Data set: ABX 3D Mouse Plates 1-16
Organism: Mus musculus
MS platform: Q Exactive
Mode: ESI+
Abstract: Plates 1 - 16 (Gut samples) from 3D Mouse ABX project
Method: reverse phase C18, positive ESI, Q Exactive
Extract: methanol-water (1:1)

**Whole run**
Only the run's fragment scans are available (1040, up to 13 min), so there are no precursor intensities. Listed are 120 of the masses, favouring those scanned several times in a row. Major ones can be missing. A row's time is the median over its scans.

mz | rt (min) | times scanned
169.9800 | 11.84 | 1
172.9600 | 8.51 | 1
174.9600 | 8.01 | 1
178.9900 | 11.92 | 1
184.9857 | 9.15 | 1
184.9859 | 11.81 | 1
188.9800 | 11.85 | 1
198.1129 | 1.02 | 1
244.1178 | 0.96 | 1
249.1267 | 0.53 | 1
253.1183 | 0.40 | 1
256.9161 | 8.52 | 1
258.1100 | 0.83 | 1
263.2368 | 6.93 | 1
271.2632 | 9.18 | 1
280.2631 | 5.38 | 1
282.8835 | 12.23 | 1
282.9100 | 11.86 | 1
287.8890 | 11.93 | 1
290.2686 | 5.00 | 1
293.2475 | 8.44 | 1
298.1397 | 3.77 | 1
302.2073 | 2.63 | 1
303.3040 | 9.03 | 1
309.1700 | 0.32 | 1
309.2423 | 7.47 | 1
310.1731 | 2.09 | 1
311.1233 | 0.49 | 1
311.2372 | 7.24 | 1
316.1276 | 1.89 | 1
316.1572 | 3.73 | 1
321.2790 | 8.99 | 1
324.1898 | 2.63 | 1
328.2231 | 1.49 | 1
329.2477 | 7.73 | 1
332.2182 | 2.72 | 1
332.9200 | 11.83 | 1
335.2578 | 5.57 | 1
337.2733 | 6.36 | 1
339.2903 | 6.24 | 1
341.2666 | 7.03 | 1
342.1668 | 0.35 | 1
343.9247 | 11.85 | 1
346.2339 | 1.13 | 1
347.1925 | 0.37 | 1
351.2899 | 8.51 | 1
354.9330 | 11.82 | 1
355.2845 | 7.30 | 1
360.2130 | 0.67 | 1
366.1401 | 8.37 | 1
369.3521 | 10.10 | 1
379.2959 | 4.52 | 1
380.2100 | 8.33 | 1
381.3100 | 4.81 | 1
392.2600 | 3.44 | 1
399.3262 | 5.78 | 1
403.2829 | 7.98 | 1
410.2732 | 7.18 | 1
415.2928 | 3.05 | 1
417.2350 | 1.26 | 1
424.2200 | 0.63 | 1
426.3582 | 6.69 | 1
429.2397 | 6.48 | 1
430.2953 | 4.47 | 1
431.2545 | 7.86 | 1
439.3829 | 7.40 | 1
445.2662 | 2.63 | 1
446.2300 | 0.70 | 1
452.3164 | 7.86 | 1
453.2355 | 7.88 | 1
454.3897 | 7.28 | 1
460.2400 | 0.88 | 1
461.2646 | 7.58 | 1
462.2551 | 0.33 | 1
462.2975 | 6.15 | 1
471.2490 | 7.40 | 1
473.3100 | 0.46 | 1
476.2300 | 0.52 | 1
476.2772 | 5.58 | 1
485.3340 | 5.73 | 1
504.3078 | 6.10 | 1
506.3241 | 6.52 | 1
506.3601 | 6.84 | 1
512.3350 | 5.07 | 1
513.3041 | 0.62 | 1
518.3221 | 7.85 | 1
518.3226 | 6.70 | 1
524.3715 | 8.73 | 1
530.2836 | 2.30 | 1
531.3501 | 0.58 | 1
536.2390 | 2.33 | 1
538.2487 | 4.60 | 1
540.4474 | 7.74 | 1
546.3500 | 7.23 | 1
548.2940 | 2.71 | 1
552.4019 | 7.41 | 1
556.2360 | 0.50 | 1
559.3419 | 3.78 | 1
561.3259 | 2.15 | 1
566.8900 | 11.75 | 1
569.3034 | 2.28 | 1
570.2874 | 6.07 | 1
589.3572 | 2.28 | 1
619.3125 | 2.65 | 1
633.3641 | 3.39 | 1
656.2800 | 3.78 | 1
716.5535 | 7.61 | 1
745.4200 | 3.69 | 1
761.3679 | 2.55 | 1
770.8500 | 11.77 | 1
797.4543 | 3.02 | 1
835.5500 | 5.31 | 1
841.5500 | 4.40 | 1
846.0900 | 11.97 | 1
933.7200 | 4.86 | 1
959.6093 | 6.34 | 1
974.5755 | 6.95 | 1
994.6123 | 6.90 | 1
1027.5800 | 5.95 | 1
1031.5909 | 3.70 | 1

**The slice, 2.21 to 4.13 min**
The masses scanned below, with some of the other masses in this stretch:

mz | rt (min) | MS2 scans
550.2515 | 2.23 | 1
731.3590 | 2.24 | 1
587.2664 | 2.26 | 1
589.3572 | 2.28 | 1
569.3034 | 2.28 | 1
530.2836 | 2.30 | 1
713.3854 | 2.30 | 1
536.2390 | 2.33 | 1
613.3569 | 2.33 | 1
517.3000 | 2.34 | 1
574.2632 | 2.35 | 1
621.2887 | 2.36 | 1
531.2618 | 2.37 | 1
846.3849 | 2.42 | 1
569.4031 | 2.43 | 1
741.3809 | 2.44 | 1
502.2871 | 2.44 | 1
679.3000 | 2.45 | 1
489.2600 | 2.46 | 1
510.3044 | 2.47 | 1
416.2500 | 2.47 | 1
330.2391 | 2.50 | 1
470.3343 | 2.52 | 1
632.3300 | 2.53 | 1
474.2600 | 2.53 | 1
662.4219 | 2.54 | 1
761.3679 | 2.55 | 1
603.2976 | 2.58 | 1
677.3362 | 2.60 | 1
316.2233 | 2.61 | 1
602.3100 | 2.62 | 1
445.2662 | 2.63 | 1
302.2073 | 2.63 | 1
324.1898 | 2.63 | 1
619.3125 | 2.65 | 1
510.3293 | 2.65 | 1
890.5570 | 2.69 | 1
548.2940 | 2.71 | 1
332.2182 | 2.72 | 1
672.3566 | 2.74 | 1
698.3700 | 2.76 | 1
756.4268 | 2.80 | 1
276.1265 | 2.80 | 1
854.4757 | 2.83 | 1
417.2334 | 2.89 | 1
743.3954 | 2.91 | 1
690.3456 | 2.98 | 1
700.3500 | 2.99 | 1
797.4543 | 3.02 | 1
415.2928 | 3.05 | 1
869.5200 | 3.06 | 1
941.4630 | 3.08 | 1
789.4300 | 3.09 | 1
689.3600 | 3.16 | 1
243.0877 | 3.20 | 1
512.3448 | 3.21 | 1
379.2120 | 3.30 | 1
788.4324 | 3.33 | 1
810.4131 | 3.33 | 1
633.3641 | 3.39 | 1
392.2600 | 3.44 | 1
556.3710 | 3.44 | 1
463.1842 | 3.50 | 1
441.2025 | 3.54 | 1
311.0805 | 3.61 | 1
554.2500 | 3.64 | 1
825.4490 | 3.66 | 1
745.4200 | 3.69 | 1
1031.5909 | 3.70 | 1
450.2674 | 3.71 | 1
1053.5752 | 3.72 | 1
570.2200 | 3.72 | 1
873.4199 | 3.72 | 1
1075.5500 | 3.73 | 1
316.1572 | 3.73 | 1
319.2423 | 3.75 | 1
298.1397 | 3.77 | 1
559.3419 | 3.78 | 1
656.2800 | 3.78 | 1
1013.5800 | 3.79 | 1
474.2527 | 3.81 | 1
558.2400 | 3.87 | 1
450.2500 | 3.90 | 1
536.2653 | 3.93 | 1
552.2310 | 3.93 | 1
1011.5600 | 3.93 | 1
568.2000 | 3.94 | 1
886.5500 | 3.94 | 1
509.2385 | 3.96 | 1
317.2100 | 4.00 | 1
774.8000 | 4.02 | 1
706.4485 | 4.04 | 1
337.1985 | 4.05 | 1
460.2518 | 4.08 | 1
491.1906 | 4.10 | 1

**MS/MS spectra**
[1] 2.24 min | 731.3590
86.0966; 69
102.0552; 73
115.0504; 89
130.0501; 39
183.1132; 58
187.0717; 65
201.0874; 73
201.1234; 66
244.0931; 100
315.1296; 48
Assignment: Ion C30H51N8O13+, likely [M+H]+ of C30H50N8O13; structure open. Class: Polypeptides.
Peaks:
86.0966 = C5H12N+
102.0552 = C4H8NO2+
115.0504 = C4H7N2O2+
130.0501 = C5H8NO3+
183.1132 = C9H15N2O2+
187.0717 = C7H11N2O4+
201.0874 = C8H13N2O4+
201.1234 = C9H17N2O3+
244.0931 = C9H14N3O5+

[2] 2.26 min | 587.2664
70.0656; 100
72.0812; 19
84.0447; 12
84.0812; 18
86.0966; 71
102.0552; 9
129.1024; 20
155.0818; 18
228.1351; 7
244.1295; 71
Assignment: Ion formula probably C24H39N6O11+.
Peaks:
70.0656 = C4H8N+
72.0812 = C4H10N+
84.0447 = C4H6NO+
84.0812 = C5H10N+
86.0966 = C5H12N+
102.0552 = C4H8NO2+
129.1024 = C6H13N2O+
155.0818 = C7H11N2O2+
228.1351 = C10H18N3O3+
244.1295 = C10H18N3O4+

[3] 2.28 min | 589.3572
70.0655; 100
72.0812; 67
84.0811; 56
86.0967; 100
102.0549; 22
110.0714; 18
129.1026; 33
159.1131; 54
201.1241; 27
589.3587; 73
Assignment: Low-mass fragments fit 159.1131 C7H15N2O2+, 129.1026 C6H13N2O+, 110.0714 C5H8N3+, 102.0549 C4H8NO2+, 86.0967 C5H12N+, 84.0811 C5H10N+, 72.0812 C4H10N+, 70.0655 C4H8N+. Often a marker: 110.0714 (histidine immonium), 86.0967 (leucine or isoleucine immonium), 84.0811 (lysine or pipecolate immonium); isomers are possible.

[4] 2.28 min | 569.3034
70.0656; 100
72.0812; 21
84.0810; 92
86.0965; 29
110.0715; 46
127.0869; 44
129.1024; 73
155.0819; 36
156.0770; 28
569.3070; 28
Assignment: The ion is C24H41N8O8+. Class: Polypeptides. This scan alone may not settle the call.
Peaks:
70.0656 = C4H8N+
72.0812 = C4H10N+
84.0810 = C5H10N+
86.0965 = C5H12N+
110.0715 = C5H8N3+
127.0869 = C6H11N2O+
129.1024 = C6H13N2O+
155.0819 = C7H11N2O2+
156.0770 = C6H10N3O2+
569.3070 = precursor

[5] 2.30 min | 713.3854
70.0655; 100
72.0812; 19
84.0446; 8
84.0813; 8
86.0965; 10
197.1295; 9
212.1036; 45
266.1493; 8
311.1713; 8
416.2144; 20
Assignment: Ion formula probably C31H53N8O11+.
Peaks:
70.0655 = C4H8N+
72.0812 = C4H10N+
84.0446 = C4H6NO+
84.0813 = C5H10N+
86.0965 = C5H12N+
197.1295 = C10H17N2O2+
212.1036 = C9H14N3O3+

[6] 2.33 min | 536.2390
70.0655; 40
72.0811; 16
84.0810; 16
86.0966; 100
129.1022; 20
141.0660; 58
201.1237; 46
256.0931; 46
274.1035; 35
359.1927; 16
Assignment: Ion C21H38N5O9S+, likely [M+H]+ of C21H37N5O9S; structure open.
Peaks:
70.0655 = C4H8N+
72.0811 = C4H10N+
84.0810 = C5H10N+
86.0966 = C5H12N+
129.1022 = C6H13N2O+
141.0660 = C6H9N2O2+
201.1237 = C9H17N2O3+
256.0931 = C10H14N3O5+
274.1035 = C10H16N3O6+
359.1927 = C15H27N4O6+
Possible structures for C21H37N5O9S [M+H]+ (probability):
CCC(C)C(NC(=O)C(CC(=O)O)NC(=O)C(NC(=O)CN)C(C)O)C(=O)NC(CCSC)C(=O)O (in silico) 0.16
something else 0.84

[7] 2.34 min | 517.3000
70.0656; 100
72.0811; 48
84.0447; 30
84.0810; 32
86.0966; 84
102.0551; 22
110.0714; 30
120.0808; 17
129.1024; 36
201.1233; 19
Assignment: Ion C22H41N6O8+, likely [M+H]+ of C22H40N6O8; structure open. This scan alone may not settle the call.
Peaks:
70.0656 = C4H8N+
72.0811 = C4H10N+
84.0447 = C4H6NO+
84.0810 = C5H10N+
86.0966 = C5H12N+
102.0551 = C4H8NO2+
110.0714 = C5H8N3+
120.0808 = C8H10N+
129.1024 = C6H13N2O+
201.1233 = C9H17N2O3+

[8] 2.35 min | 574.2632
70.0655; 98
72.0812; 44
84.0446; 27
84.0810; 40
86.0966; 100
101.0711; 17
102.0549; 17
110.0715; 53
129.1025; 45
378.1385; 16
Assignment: Low-mass fragments fit 129.1025 C6H13N2O+, 110.0715 C5H8N3+, 102.0549 C4H8NO2+, 101.0711 C4H9N2O+, 86.0966 C5H12N+, 84.0810 C5H10N+, 84.0446 C4H6NO+, 72.0812 C4H10N+, 70.0655 C4H8N+. Often a marker: 110.0715 (histidine immonium), 86.0966 (leucine or isoleucine immonium), 84.0810 (lysine or pipecolate immonium); isomers are possible.

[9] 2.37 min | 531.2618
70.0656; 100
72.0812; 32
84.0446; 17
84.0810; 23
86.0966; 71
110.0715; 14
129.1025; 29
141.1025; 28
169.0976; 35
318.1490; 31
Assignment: Ion formula probably C22H39N6O7S+.
Peaks:
70.0656 = C4H8N+
72.0812 = C4H10N+
84.0446 = C4H6NO+
84.0810 = C5H10N+
86.0966 = C5H12N+
110.0715 = C5H8N3+
129.1025 = C6H13N2O+
141.1025 = C7H13N2O+
169.0976 = C8H13N2O2+
Possible structures for C22H38N6O7S [M+H]+ (probability):
CSCCC(NC(=O)C(C)NC(=O)C1CCCN1C(=O)C(NC(=O)C(N)CC(N)=O)C(C)C)C(=O)O (in silico) 0.17
something else 0.83

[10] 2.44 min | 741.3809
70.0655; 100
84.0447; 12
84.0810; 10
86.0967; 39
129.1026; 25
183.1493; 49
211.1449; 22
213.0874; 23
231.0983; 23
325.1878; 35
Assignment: Ion formula probably C32H53N8O12+.
Peaks:
70.0655 = C4H8N+
84.0447 = C4H6NO+
84.0810 = C5H10N+
86.0967 = C5H12N+
129.1026 = C6H13N2O+
183.1493 = C10H19N2O+
211.1449 = C11H19N2O2+
213.0874 = C9H13N2O4+
Possible structures for C32H52N8O12 [M+H]+ (probability):
CC(C)CC(NC(=O)C1CCCN1C(=O)C(C)NC(=O)C(CCC(=O)O)NC(=O)C(N)C(C)O)C(=O)NC(CC(N)=O)C(=O)N1CCCC1C(=O)O (in silico) 0.12
something else 0.88

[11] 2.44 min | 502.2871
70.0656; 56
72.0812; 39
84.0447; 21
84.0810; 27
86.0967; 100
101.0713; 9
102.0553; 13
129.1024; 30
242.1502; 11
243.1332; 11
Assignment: Ion formula probably C22H40N5O8+.
Peaks:
70.0656 = C4H8N+
72.0812 = C4H10N+
84.0447 = C4H6NO+
84.0810 = C5H10N+
86.0967 = C5H12N+
101.0713 = C4H9N2O+
102.0553 = C4H8NO2+
129.1024 = C6H13N2O+
242.1502 = C11H20N3O3+
243.1332 = C9H17N5O3+•

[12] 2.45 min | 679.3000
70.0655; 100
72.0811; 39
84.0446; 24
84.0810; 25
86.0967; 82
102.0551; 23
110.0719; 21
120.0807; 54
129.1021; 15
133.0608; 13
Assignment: Low-mass fragments fit 120.0807 C8H10N+, 102.0551 C4H8NO2+, 86.0967 C5H12N+, 84.0810 C5H10N+, 84.0446 C4H6NO+, 72.0811 C4H10N+, 70.0655 C4H8N+. Often a marker: 120.0807 (phenylalanine immonium), 86.0967 (leucine or isoleucine immonium), 84.0810 (lysine or pipecolate immonium); isomers are possible.

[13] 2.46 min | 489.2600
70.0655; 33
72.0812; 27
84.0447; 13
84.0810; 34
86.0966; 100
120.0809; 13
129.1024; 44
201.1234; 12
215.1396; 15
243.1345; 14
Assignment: Candidate ion formulas, none certain: C26H37N2O7+ 0.62. If C26H37N2O7+: assigned product ions: 243.1345 C11H19N2O4+, 215.1396 C10H19N2O3+, 201.1234 C9H17N2O3+, 129.1024 C6H13N2O+, 120.0809 C8H10N+, 86.0966 C5H12N+, 84.0810 C5H10N+, 84.0447 C4H6NO+, 72.0812 C4H10N+, 70.0655 C4H8N+.

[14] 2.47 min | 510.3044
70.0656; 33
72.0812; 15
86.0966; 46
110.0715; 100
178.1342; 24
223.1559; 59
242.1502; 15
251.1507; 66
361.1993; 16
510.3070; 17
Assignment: Ion C23H40N7O6+, likely [M+H]+ of C23H39N7O6; structure open.
Peaks:
70.0656 = C4H8N+
72.0812 = C4H10N+
86.0966 = C5H12N+
110.0715 = C5H8N3+
178.1342 = C10H16N3+
223.1559 = C11H19N4O+
242.1502 = C11H20N3O3+
251.1507 = C12H19N4O2+
361.1993 = C17H25N6O3+
510.3070 = precursor

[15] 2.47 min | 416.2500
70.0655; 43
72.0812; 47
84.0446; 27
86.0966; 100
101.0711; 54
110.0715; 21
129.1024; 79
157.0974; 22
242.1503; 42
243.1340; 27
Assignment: Ion C18H34N5O6+, likely [M+H]+ of C18H33N5O6; structure open.
Peaks:
70.0655 = C4H8N+
72.0812 = C4H10N+
84.0446 = C4H6NO+
86.0966 = C5H12N+
101.0711 = C4H9N2O+
110.0715 = C5H8N3+
129.1024 = C6H13N2O+
157.0974 = C7H13N2O2+
242.1503 = C11H20N3O3+
243.1340 = C11H19N2O4+

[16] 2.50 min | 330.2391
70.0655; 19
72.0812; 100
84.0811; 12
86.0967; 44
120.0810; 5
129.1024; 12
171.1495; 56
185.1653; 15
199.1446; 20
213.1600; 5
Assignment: Ion C16H32N3O4+, likely [M+H]+ of C16H31N3O4; structure open.
Peaks:
70.0655 = C4H8N+
72.0812 = C4H10N+
84.0811 = C5H10N+
86.0967 = C5H12N+
120.0810 = C8H10N+
129.1024 = C6H13N2O+
171.1495 = C9H19N2O+
185.1653 = C10H21N2O+
199.1446 = C10H19N2O2+
213.1600 = C11H21N2O2+
Possible structures for C16H31N3O4 [M+H]+ (probability):
Val-Val-Leu, CC(C)CC(NC(=O)C(NC(=O)C(N)C(C)C)C(C)C)C(=O)O 0.29
Val-Val-Ile, CCC(C)C(NC(=O)C(NC(=O)C(N)C(C)C)C(C)C)C(=O)O 0.18
something else 0.53

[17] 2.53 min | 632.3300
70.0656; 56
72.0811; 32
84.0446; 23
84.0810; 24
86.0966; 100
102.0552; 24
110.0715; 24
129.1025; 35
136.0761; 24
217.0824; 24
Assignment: Low-mass fragments fit 136.0761 C8H10NO+, 129.1025 C6H13N2O+, 110.0715 C5H8N3+, 102.0552 C4H8NO2+, 86.0966 C5H12N+, 84.0810 C5H10N+, 84.0446 C4H6NO+, 72.0811 C4H10N+, 70.0656 C4H8N+. Often a marker: 136.0761 (tyrosine immonium), 110.0715 (histidine immonium), 86.0966 (leucine or isoleucine immonium); isomers are possible.

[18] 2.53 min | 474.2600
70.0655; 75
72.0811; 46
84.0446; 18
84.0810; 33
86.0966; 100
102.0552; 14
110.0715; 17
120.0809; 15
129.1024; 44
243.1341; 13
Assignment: Low-mass fragments fit 129.1024 C6H13N2O+, 120.0809 C8H10N+, 110.0715 C5H8N3+, 102.0552 C4H8NO2+, 86.0966 C5H12N+, 84.0810 C5H10N+, 84.0446 C4H6NO+, 72.0811 C4H10N+, 70.0655 C4H8N+. Often a marker: 120.0809 (phenylalanine immonium), 110.0715 (histidine immonium), 86.0966 (leucine or isoleucine immonium); isomers are possible. Candidate ion formulas, none certain: C25H36N3O6+ 0.44.

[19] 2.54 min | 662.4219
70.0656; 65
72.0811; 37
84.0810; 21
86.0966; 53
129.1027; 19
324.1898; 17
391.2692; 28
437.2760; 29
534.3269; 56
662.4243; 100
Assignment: Ion formula probably C31H57N7NaO7+.
Peaks:
70.0656 = C4H8N+
72.0811 = C4H10N+
84.0810 = C5H10N+
86.0966 = C5H12N+
129.1027 = C6H13N2O+
534.3269 = C25H45N5NaO6+
662.4243 = precursor

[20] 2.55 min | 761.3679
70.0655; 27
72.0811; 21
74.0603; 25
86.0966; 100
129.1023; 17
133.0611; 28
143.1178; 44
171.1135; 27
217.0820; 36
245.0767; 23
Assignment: Ion C31H53N8O14+, likely [M+H]+ of C31H52N8O14; structure open.
Peaks:
70.0655 = C4H8N+
72.0811 = C4H10N+
74.0603 = C3H8NO+
86.0966 = C5H12N+
129.1023 = C6H13N2O+
133.0611 = C4H9N2O3+
143.1178 = C7H15N2O+
171.1135 = C8H15N2O2+
217.0820 = C8H13N2O5+
245.0767 = C9H13N2O6+

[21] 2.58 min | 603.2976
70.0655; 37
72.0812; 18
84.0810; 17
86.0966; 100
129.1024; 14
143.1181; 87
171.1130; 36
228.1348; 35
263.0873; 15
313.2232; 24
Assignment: Ion formula probably C25H43N6O11+.
Peaks:
70.0655 = C4H8N+
72.0812 = C4H10N+
84.0810 = C5H10N+
86.0966 = C5H12N+
129.1024 = C6H13N2O+
143.1181 = C7H15N2O+
171.1130 = C8H15N2O2+
228.1348 = C10H18N3O3+
263.0873 = C9H15N2O7+
313.2232 = C15H29N4O3+

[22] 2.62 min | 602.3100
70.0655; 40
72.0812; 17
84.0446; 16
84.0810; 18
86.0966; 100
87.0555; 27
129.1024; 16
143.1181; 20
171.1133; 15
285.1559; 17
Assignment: Low-mass fragments fit 171.1133 C8H15N2O2+, 143.1181 C7H15N2O+, 129.1024 C6H13N2O+, 87.0555 C3H7N2O+, 86.0966 C5H12N+, 84.0810 C5H10N+, 84.0446 C4H6NO+, 72.0812 C4H10N+, 70.0655 C4H8N+. Often a marker: 86.0966 (leucine or isoleucine immonium), 84.0810 (lysine or pipecolate immonium), 84.0446 (glutamate or glutamine fragment); isomers are possible.

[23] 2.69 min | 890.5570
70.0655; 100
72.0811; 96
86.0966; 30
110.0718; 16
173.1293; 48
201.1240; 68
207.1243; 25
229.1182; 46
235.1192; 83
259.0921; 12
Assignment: Ion formula probably C41H72N13O9+.
Peaks:
70.0655 = C4H8N+
72.0811 = C4H10N+
86.0966 = C5H12N+
110.0718 = C5H8N3+
173.1293 = C8H17N2O2+
201.1240 = C9H17N2O3+
207.1243 = C10H15N4O+
229.1182 = C10H17N2O4+
235.1192 = C11H15N4O2+
259.0921 = C10H15N2O6+

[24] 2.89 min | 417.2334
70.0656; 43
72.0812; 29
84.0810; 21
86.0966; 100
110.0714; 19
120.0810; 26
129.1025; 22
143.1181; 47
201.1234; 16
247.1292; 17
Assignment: Ion C18H33N4O7+, likely [M+H]+ of C18H32N4O7; structure open. This scan alone may not settle the call.
Peaks:
70.0656 = C4H8N+
72.0812 = C4H10N+
84.0810 = C5H10N+
86.0966 = C5H12N+
110.0714 = C5H8N3+
120.0810 = C8H10N+
129.1025 = C6H13N2O+
143.1181 = C7H15N2O+
201.1234 = C9H17N2O3+
247.1292 = C10H19N2O5+

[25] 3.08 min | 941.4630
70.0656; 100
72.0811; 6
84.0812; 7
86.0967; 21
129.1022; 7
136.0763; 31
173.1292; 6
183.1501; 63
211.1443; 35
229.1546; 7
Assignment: Ion C45H65N8O14+, likely [M+H]+ of C45H64N8O14; structure open. Class: Carboxylic acids and derivatives.
Peaks:
70.0656 = C4H8N+
72.0811 = C4H10N+
84.0812 = C5H10N+
86.0967 = C5H12N+
129.1022 = C6H13N2O+
136.0763 = C8H10NO+
173.1292 = C8H17N2O2+
183.1501 = C10H19N2O+
211.1443 = C11H19N2O2+
229.1546 = C11H21N2O3+

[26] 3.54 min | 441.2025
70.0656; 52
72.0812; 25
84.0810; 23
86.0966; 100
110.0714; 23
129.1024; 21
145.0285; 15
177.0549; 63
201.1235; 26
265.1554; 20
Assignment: Likely Diferuloyl putrescine, COc1cc(C=CC(=O)NCCCCNC(=O)C=Cc2ccc(O)c(OC)c2)ccc1O (C24H28N2O6, [M+H]+). Class: Cinnamic acids and derivatives. This scan alone may not settle the call.
Peaks:
70.0656 = C4H8N+
72.0812 = C4H10N+
84.0810 = C5H10N+
86.0966 = C5H12N+
129.1024 = C6H13N2O+
145.0285 = C9H5O2+
177.0549 = C10H9O3+ feruloyl acylium
201.1235 = C9H17N2O3+
265.1554 = C14H21N2O3+ (*NCCCCNC(=O)C=Cc1ccc(O)c(OC)c1)
Possible structures for C24H28N2O6 [M+H]+ (probability):
Diferuloyl putrescine, COc1cc(C=CC(=O)NCCCCNC(=O)C=Cc2ccc(O)c(OC)c2)ccc1O 0.87
something else 0.13

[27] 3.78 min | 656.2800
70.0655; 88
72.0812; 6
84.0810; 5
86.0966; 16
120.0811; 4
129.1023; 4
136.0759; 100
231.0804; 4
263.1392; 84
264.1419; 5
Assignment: Low-mass fragments fit 136.0759 C8H10NO+, 86.0966 C5H12N+, 84.0810 C5H10N+, 72.0812 C4H10N+, 70.0655 C4H8N+. Often a marker: 136.0759 (tyrosine immonium), 86.0966 (leucine or isoleucine immonium), 70.0655 (proline immonium); isomers are possible.

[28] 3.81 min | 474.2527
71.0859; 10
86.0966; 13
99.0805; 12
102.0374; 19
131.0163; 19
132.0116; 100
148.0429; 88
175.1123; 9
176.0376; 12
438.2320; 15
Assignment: Ion C23H40NO7S+, likely [M+H]+ of C23H39NO7S; structure open.
Peaks:
71.0859 = C5H11+
86.0966 = C5H12N+
99.0805 = C6H11O+
102.0374 = C4H8NS+
131.0163 = C5H7O2S+
132.0116 = C4H6NO2S+
148.0429 = C5H10NO2S+
175.1123 = C12H15O+
176.0376 = C6H10NO3S+
438.2320 = C23H36NO5S+ (2 H2O lost)

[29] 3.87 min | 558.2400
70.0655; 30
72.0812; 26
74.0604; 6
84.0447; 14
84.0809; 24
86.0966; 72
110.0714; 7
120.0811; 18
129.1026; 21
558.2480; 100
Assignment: Low-mass fragments fit 129.1026 C6H13N2O+, 120.0811 C8H10N+, 110.0714 C5H8N3+, 86.0966 C5H12N+, 84.0809 C5H10N+, 84.0447 C4H6NO+, 74.0604 C3H8NO+, 72.0812 C4H10N+, 70.0655 C4H8N+. Often a marker: 120.0811 (phenylalanine immonium), 86.0966 (leucine or isoleucine immonium), 84.0809 (lysine or pipecolate immonium); isomers are possible.

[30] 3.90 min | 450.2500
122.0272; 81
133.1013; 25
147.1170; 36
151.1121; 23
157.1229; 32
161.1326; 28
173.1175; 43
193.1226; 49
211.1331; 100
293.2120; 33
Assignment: Ion C21H40NO7S+, likely [M+H]+ of C21H39NO7S; structure open. This scan alone may not settle the call.
Peaks:
122.0272 = C3H8NO2S+
133.1013 = C10H13+
147.1170 = C11H15+
151.1121 = C10H15O+
157.1229 = C9H17O2+
161.1326 = C12H17+
173.1175 = C9H17O3+
193.1226 = C12H17O2+
211.1331 = C12H19O3+
293.2120 = C18H29O3+

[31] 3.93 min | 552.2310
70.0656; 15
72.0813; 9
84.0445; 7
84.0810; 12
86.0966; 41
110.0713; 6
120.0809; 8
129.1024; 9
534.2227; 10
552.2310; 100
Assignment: Mass differences fit H2O to 534.2227. Low-mass fragments fit 129.1024 C6H13N2O+, 120.0809 C8H10N+, 110.0713 C5H8N3+, 86.0966 C5H12N+, 84.0810 C5H10N+, 84.0445 C4H6NO+, 72.0813 C4H10N+, 70.0656 C4H8N+. Often a marker: 120.0809 (phenylalanine immonium), 84.0810 (lysine or pipecolate immonium), 84.0445 (glutamate or glutamine fragment); isomers are possible. Candidate ion formulas, none certain: C27H35N3NaO8+ 0.18.

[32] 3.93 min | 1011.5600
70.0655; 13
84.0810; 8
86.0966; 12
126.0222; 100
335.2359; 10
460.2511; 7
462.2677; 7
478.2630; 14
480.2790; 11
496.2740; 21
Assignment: Low-mass fragments fit 86.0966 C5H12N+, 84.0810 C5H10N+, 70.0655 C4H8N+.

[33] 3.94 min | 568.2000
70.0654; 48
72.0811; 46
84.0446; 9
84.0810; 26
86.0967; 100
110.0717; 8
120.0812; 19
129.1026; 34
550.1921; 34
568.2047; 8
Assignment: Low-mass fragments fit 129.1026 C6H13N2O+, 120.0812 C8H10N+, 110.0717 C5H8N3+, 86.0967 C5H12N+, 84.0810 C5H10N+, 84.0446 C4H6NO+, 72.0811 C4H10N+, 70.0654 C4H8N+. Often a marker: 120.0812 (phenylalanine immonium), 86.0967 (leucine or isoleucine immonium), 84.0810 (lysine or pipecolate immonium); isomers are possible.

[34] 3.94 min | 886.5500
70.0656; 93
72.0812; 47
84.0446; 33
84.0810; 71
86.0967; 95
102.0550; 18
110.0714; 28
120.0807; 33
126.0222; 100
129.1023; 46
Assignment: Low-mass fragments fit 129.1023 C6H13N2O+, 120.0807 C8H10N+, 110.0714 C5H8N3+, 102.0550 C4H8NO2+, 86.0967 C5H12N+, 84.0810 C5H10N+, 84.0446 C4H6NO+, 72.0812 C4H10N+, 70.0656 C4H8N+. Often a marker: 120.0807 (phenylalanine immonium), 110.0714 (histidine immonium), 86.0967 (leucine or isoleucine immonium); isomers are possible.

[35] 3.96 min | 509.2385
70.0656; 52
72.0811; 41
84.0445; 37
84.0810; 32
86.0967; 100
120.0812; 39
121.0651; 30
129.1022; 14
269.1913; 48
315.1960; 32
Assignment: Low-mass fragments fit 129.1022 C6H13N2O+, 121.0651 C8H9O+, 120.0812 C8H10N+, 86.0967 C5H12N+, 84.0810 C5H10N+, 84.0445 C4H6NO+, 72.0811 C4H10N+, 70.0656 C4H8N+. Often a marker: 120.0812 (phenylalanine immonium), 86.0967 (leucine or isoleucine immonium), 84.0810 (lysine or pipecolate immonium); isomers are possible.

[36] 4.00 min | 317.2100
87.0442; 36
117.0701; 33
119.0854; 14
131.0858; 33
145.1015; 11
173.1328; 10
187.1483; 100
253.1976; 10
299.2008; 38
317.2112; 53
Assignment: Ion formula probably C20H29O3+.
Peaks:
87.0442 = C4H7O2+
117.0701 = C9H9+
119.0854 = C9H11+
131.0858 = C10H11+
145.1015 = C11H13+
173.1328 = C13H17+
187.1483 = C14H19+
299.2008 = C20H27O2+ (H2O lost)
317.2112 = precursor

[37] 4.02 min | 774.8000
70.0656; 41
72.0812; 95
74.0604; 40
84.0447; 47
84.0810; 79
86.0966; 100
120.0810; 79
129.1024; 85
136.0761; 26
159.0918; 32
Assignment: Low-mass fragments fit 159.0918 C10H11N2+, 136.0761 C8H10NO+, 129.1024 C6H13N2O+, 120.0810 C8H10N+, 86.0966 C5H12N+, 84.0810 C5H10N+, 84.0447 C4H6NO+, 74.0604 C3H8NO+, 72.0812 C4H10N+, 70.0656 C4H8N+. Often a marker: 159.0918 (tryptophan immonium), 136.0761 (tyrosine immonium), 120.0810 (phenylalanine immonium); isomers are possible.

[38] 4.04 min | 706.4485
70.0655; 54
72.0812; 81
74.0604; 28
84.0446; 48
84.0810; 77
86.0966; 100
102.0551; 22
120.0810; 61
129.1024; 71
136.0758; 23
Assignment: Low-mass fragments fit 136.0758 C8H10NO+, 129.1024 C6H13N2O+, 120.0810 C8H10N+, 102.0551 C4H8NO2+, 86.0966 C5H12N+, 84.0810 C5H10N+, 84.0446 C4H6NO+, 74.0604 C3H8NO+, 72.0812 C4H10N+, 70.0655 C4H8N+. Often a marker: 136.0758 (tyrosine immonium), 120.0810 (phenylalanine immonium), 86.0966 (leucine or isoleucine immonium); isomers are possible.

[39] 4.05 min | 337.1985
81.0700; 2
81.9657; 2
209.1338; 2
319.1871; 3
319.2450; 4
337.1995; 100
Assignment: Ion formula probably C17H30NaO5+.

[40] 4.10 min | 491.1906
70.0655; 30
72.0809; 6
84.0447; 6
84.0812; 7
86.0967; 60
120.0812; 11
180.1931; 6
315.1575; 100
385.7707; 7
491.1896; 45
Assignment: Mass differences fit C6H8O6 to 315.1575. Low-mass fragments fit 120.0812 C8H10N+, 86.0967 C5H12N+, 84.0812 C5H10N+, 84.0447 C4H6NO+, 72.0809 C4H10N+, 70.0655 C4H8N+. Often a marker: 86.0967 (leucine or isoleucine immonium), 70.0655 (proline immonium); isomers are possible. Candidate ion formulas, none certain: C24H28N4NaO6+ 0.12.

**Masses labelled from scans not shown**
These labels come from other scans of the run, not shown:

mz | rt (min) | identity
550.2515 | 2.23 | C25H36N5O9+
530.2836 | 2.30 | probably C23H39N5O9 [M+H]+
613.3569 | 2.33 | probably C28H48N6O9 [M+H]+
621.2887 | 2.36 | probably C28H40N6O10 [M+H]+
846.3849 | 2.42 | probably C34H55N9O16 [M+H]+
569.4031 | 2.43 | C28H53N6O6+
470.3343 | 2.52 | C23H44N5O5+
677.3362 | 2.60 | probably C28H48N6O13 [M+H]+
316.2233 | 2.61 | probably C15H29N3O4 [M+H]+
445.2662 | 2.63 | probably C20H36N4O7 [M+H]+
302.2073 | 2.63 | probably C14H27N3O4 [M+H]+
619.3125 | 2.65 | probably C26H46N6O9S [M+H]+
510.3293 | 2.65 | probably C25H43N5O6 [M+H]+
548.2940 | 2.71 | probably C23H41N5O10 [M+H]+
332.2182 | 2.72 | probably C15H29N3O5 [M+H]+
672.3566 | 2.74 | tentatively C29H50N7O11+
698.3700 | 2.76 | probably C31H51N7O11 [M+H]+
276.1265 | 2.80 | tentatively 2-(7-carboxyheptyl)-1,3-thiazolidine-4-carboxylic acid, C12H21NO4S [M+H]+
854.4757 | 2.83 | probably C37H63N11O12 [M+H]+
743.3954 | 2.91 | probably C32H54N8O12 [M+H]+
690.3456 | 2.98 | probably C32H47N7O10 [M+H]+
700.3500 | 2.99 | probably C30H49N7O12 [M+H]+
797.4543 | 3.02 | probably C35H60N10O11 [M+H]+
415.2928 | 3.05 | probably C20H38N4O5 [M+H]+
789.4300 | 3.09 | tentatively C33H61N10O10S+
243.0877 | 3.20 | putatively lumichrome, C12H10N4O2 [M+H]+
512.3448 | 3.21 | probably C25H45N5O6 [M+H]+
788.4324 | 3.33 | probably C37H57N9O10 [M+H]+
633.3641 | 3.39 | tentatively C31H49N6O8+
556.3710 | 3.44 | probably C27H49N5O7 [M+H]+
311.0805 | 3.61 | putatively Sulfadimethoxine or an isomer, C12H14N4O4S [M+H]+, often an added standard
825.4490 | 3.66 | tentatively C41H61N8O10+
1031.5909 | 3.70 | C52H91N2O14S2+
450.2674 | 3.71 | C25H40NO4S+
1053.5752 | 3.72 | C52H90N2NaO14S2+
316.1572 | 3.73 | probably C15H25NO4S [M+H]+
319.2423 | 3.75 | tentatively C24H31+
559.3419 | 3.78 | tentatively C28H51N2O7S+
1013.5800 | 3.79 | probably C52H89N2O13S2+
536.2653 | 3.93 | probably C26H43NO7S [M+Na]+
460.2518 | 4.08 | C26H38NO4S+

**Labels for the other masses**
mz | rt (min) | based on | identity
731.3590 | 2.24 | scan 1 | probably C30H50N8O13 [M+H]+
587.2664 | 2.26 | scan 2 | tentatively C24H39N6O11+
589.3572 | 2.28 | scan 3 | unknown
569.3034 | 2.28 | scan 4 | probably C24H41N8O8+
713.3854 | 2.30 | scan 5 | tentatively C31H53N8O11+
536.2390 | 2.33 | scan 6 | probably C21H37N5O9S [M+H]+
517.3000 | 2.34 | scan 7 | probably C22H40N6O8 [M+H]+
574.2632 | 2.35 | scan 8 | unknown
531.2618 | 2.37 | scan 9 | tentatively C22H39N6O7S+
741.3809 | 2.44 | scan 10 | tentatively C32H53N8O12+
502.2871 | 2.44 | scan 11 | tentatively C22H40N5O8+
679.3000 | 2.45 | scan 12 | unknown
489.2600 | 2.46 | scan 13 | unknown
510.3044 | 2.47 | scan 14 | probably C23H39N7O6 [M+H]+
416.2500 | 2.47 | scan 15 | probably C18H33N5O6 [M+H]+
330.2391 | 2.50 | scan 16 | probably C16H31N3O4 [M+H]+
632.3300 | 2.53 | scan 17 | unknown
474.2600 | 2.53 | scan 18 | unknown
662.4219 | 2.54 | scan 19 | tentatively C31H57N7NaO7+
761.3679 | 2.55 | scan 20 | probably C31H52N8O14 [M+H]+
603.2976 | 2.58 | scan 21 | tentatively C25H43N6O11+
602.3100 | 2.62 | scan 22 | unknown
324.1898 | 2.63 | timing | probably [M+Na]+ of the molecule that gives 302.2073 (C14H27N3O4)
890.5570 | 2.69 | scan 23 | tentatively C41H72N13O9+
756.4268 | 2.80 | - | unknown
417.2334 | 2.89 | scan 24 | probably C18H32N4O7 [M+H]+
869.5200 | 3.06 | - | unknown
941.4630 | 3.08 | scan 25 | probably C45H64N8O14 [M+H]+
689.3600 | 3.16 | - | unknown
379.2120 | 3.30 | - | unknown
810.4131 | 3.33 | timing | probably [M+Na]+ of the molecule that gives 788.4324 (C37H57N9O10)
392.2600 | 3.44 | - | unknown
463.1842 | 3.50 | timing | probably [M+Na]+ of the molecule that gives 441.2025 (likely Diferuloyl putrescine)
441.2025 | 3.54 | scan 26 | likely Diferuloyl putrescine, C24H28N2O6 [M+H]+
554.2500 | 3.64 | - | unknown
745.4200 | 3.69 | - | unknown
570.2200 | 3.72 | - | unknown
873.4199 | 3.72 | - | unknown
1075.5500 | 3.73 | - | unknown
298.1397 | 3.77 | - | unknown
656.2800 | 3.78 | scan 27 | unknown
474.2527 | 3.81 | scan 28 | probably C23H39NO7S [M+H]+
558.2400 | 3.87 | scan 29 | unknown
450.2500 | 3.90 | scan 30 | probably C21H39NO7S [M+H]+
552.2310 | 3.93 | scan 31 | unknown
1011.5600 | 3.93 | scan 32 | unknown
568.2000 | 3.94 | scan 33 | unknown
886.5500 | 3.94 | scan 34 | unknown
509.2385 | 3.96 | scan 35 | unknown
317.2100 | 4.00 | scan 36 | tentatively C20H29O3+
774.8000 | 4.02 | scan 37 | unknown
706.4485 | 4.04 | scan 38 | unknown
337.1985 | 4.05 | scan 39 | tentatively C17H30NaO5+
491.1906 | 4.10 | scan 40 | unknown

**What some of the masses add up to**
- At 2.63 min, 2 masses probably come from one molecule, C14H27N3O4: 302.2073 [M+H]+ and 324.1898 [M+Na]+.
- At 3.33 min, 2 masses probably come from one molecule, C37H57N9O10: 788.4324 [M+H]+ and 810.4131 [M+Na]+.
- At 3.54 min, 2 masses probably come from one molecule, likely Diferuloyl putrescine (C24H28N2O6): 441.2025 [M+H]+ and 463.1842 [M+Na]+.